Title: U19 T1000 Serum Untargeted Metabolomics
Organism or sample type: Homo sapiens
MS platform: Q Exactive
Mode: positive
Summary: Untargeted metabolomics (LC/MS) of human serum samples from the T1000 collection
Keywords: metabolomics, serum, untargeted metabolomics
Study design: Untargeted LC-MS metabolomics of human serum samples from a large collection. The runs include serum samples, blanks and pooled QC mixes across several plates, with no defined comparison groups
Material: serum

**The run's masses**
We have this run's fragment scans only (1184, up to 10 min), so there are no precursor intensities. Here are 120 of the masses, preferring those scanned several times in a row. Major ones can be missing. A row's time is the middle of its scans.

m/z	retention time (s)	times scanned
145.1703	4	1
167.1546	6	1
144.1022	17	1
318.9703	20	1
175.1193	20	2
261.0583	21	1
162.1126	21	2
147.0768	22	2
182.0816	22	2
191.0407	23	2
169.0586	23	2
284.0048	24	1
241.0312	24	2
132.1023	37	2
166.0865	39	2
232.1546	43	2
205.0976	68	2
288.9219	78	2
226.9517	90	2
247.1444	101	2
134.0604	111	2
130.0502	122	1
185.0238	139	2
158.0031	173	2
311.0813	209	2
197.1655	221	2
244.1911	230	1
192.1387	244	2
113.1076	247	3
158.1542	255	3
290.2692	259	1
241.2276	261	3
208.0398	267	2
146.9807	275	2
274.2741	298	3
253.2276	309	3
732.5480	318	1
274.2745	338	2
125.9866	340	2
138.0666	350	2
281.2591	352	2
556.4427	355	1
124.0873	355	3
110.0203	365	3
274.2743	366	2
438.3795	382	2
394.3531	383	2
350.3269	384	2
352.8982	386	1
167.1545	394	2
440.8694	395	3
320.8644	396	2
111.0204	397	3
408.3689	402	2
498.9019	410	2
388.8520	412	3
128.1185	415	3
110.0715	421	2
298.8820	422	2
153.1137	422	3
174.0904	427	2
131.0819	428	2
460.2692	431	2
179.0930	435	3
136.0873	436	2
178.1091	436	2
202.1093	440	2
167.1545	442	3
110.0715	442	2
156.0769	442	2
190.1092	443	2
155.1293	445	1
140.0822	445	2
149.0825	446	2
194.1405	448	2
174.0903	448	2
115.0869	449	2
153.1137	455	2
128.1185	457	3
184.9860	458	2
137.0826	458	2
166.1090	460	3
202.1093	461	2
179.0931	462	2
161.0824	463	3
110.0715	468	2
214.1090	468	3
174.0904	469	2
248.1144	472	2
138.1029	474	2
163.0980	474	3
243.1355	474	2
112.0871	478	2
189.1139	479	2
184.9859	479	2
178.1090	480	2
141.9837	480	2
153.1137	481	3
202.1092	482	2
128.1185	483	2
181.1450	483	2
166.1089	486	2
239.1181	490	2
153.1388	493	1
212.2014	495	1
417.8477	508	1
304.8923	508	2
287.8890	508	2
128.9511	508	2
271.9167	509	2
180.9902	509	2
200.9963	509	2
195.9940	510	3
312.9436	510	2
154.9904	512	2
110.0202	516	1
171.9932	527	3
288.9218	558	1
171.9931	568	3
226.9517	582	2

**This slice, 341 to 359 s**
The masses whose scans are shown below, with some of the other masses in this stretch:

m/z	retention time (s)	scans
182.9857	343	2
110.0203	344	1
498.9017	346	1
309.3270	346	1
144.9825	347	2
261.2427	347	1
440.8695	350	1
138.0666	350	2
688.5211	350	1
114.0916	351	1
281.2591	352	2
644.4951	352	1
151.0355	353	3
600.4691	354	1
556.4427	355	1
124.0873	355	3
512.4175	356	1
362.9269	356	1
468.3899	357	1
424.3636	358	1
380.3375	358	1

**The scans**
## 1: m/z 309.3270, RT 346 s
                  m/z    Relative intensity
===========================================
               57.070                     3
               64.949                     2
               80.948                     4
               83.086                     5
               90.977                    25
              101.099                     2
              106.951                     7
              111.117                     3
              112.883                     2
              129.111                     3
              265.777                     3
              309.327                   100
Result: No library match. Formula: undetermined. Low-mass fragments fit 111.117 C8H15+, 83.086 C6H11+, 57.070 C4H9+.

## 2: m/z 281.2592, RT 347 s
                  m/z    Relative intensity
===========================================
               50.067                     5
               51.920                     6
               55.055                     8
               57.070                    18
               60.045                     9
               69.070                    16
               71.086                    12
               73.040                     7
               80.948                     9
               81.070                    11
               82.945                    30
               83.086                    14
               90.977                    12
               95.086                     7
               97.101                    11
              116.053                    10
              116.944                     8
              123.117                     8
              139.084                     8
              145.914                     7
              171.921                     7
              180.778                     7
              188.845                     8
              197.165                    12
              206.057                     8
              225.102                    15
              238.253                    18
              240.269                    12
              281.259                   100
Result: Likely formula C17H32N2O ([M+H]+, ion C17H33N2O+). This scan alone may not settle the call.
Assigned peaks:
- 281.259: precursor
- 238.253: C16H32N+ loss of HNCO
- 197.165: C11H21N2O+ loss of C6H12
- 123.117: C9H15+
- 97.101: C7H13+
- 95.086: C7H11+
- 83.086: C6H11+
- 81.070: C6H9+
- 73.040: C2H5N2O+
- 71.086: C5H11+
- 69.070: C5H9+
- 60.045: C2H6NO+
- 57.070: C4H9+
- 55.055: C4H7+

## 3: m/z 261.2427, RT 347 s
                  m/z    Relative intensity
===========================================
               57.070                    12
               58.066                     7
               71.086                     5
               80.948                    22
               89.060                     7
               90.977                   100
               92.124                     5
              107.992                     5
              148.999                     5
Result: Best ion formula, uncertain: C15H33O3+. This scan alone may not settle the call. Some main peaks are unassigned, so the spectrum may be mixed.

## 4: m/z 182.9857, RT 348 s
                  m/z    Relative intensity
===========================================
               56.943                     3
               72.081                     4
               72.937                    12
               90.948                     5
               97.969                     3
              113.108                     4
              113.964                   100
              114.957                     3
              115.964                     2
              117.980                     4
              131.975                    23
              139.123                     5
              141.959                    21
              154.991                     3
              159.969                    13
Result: Likely inorganic or metal-containing ion.

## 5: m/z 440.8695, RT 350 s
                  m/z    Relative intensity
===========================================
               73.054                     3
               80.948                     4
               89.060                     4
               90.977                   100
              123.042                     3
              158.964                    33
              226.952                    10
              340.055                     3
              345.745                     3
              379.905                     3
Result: Likely inorganic or metal-containing ion.

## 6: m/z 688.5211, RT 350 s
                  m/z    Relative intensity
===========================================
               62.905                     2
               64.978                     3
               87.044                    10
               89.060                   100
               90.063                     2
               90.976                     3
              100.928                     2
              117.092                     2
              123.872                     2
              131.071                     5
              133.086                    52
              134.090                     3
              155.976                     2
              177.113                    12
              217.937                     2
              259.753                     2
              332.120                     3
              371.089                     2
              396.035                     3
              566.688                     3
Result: Likely formula C34H70O12 ([M+NH4]+, ion C34H74NO12+). Class: Organooxygen compounds.
Assigned peaks:
- 177.113: C8H17O4+
- 133.086: C6H13O3+
- 131.071: C6H11O3+
- 89.060: C4H9O2+
- 87.044: C4H7O2+
Structure candidates for C34H70O12 [M+NH4]+, most likely first:
- 36% CCCCCCCCCCCCOCCOCCOCCOCCOCCOCCOCCOCCOCCOCCOCCO
- 4% CCCCCCCCCCC(C)OCCOCCOCCOCCOCCOCCOCCOCCOCCOCCOCCO (in silico)
- 60% not listed

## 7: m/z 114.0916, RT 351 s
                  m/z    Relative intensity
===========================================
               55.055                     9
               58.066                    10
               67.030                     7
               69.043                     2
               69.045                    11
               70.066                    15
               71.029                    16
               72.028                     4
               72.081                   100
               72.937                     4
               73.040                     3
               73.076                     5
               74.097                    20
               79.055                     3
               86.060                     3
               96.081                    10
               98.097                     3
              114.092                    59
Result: Likely formula C6H11NO ([M+H]+, ion C6H12NO+).
Assigned peaks:
- 114.092: precursor
- 96.081: C6H10N+ loss of H2O
- 72.081: C4H10N+ loss of C2H2O
- 70.066: C4H8N+ loss of C2H4O
- 58.066: C3H8N+ loss of C3H4O
- 55.055: C4H7+ loss of C2H5NO
Structure candidates for C6H11NO [M+H]+, most likely first:
- 8% 3-iminohexan-2-one, CCCC(=N)C(C)=O
- 5% 2-Acetylpyrrolidine, CC(=O)C1CCCN1
- 3% 5-iminohexan-2-one, CC(=N)CCC(C)=O
- 84% not listed

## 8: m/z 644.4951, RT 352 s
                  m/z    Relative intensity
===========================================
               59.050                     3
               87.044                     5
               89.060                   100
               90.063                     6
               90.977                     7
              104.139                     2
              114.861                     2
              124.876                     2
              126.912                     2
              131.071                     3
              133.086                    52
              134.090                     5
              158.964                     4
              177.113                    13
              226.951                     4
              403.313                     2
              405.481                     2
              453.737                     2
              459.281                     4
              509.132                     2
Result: Likely formula C32H66O11 ([M+NH4]+, ion C32H70NO11+).
Assigned peaks:
- 459.281: C20H43O11+
- 177.113: C8H17O4+
- 133.086: C6H13O3+
- 89.060: C4H9O2+
- 87.044: C4H7O2+
Structure candidates for C32H66O11 [M+NH4]+, most likely first:
- 37% CCCCCCCCCCCCOCCOCCOCCOCCOCCOCCOCCOCCOCCOCCO
- 6% CC(C)CC(C)CC(CC(C)C)OCCOCCOCCOCCOCCOCCOCCOCCOCCOCCO
- 4% CCCCCCCCCCC(C)OCCOCCOCCOCCOCCOCCOCCOCCOCCOCCO (in silico)
- 53% not listed

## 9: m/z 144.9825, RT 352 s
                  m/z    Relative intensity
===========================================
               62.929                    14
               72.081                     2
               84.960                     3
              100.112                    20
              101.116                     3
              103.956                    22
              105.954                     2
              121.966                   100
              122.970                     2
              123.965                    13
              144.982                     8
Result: Likely inorganic or metal-containing ion.

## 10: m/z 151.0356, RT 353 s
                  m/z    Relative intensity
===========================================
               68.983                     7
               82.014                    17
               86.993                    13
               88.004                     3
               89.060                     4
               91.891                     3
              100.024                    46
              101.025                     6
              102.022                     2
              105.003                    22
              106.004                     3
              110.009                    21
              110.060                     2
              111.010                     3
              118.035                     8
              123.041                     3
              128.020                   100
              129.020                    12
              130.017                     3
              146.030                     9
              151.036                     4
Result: Likely magnesium adduct ion: MgC5H7N2O2+.

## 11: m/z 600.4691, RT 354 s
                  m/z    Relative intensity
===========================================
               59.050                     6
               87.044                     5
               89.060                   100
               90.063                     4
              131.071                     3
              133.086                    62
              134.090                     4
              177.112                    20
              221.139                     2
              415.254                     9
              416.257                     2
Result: [M+NH4]+ of C30H62O10; probably Polidocanol, CCCCCCCCCCCCOCCOCCOCCOCCOCCOCCOCCOCCOCCO or a near isomer.
Assigned peaks:
- 415.254: C18H39O10+
- 177.112: C8H17O4+
- 133.086: C6H13O3+
- 89.060: C4H9O2+
- 87.044: C4H7O2+
- 59.050: C3H7O+

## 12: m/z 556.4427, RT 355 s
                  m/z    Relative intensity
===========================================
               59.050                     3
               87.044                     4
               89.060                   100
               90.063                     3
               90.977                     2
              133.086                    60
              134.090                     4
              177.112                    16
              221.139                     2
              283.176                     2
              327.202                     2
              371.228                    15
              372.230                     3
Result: [M+NH4]+ of C28H58O9; probably Octaethylene glycol monododecyl ether, CCCCCCCCCCCCOCCOCCOCCOCCOCCOCCOCCOCCO or a near isomer.
Assigned peaks:
- 371.228: C16H35O9+
- 177.112: C8H17O4+
- 133.086: C6H13O3+
- 89.060: C4H9O2+

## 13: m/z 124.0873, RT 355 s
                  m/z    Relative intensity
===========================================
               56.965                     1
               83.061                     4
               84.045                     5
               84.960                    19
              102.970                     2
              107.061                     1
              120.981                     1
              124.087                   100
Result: Best ion formula, uncertain: C6H10N3+. This spectrum alone may not be enough to confirm it.

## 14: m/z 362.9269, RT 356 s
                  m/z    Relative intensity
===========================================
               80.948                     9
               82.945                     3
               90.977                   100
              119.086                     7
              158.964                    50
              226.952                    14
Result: Likely salt cluster ion.

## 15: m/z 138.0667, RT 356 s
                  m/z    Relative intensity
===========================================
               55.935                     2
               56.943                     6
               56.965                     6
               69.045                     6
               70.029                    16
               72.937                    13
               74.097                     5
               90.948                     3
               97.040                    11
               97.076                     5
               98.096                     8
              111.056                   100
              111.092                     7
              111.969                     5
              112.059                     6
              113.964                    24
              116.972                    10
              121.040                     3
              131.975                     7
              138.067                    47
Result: Best ion formula, uncertain: C6H8N3O+. This spectrum alone may not be enough to confirm it.
Assigned peaks:
- 138.067: precursor
- 111.056: C5H7N2O+ loss of HCN
- 97.040: C4H5N2O+ loss of C2H3N
- 70.029: C3H4NO+ loss of C3H4N2
- 69.045: C3H5N2+ loss of C3H3NO

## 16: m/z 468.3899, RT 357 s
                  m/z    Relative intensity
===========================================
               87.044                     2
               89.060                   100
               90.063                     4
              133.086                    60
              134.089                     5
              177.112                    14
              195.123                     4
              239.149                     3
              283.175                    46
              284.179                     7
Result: Likely formula C24H50O7 ([M+NH4]+, ion C24H54NO7+).
Assigned peaks:
- 283.175: C12H27O7+
- 195.123: C8H19O5+
Structure candidates for C24H50O7 [M+NH4]+, most likely first:
- 15% Hexaethylene glycol monododecyl ether, CCCCCCCCCCCCOCCOCCOCCOCCOCCOCCO
- 5% CCCCCCCCCCC(C)OCCOCCOCCOCCOCCOCCO (in silico)
- 4% CCCCCCCC(CCCC)OCCOCCOCCOCCOCCOCCO
- 76% not listed

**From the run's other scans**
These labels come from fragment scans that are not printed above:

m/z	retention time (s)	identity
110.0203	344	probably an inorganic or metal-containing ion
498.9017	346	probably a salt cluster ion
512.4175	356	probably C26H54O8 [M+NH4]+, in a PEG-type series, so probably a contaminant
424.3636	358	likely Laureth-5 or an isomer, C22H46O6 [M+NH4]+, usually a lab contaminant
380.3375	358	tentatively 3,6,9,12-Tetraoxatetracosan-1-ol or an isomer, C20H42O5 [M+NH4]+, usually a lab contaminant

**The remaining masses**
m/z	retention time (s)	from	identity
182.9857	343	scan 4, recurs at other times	probably an inorganic or metal-containing ion (perhaps background, or a peak's tail)
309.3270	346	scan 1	unknown
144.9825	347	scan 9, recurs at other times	probably an inorganic or metal-containing ion (perhaps background, or a peak's tail)
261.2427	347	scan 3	tentatively C15H33O3+ (the spectrum may be mixed)
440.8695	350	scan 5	probably an inorganic or metal-containing ion
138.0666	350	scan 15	tentatively C6H8N3O+
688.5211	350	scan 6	probably C34H70O12 [M+NH4]+, in a PEG-type series, so probably a contaminant
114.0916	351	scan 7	probably C6H11NO [M+H]+
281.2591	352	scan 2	probably C17H32N2O [M+H]+
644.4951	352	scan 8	probably C32H66O11 [M+NH4]+, in a PEG-type series, so probably a contaminant
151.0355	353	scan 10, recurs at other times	probably a magnesium adduct ion (perhaps background, or a peak's tail)
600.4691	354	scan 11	likely Polidocanol or an isomer, C30H62O10 [M+NH4]+, usually a lab contaminant
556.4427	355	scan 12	likely Octaethylene glycol monododecyl ether or an isomer, C28H58O9 [M+NH4]+, usually a lab contaminant
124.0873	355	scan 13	tentatively C6H10N3+
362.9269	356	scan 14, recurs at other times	probably a salt cluster ion (perhaps background, or a peak's tail)
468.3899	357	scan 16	probably C24H50O7 [M+NH4]+, in a PEG-type series, so probably a contaminant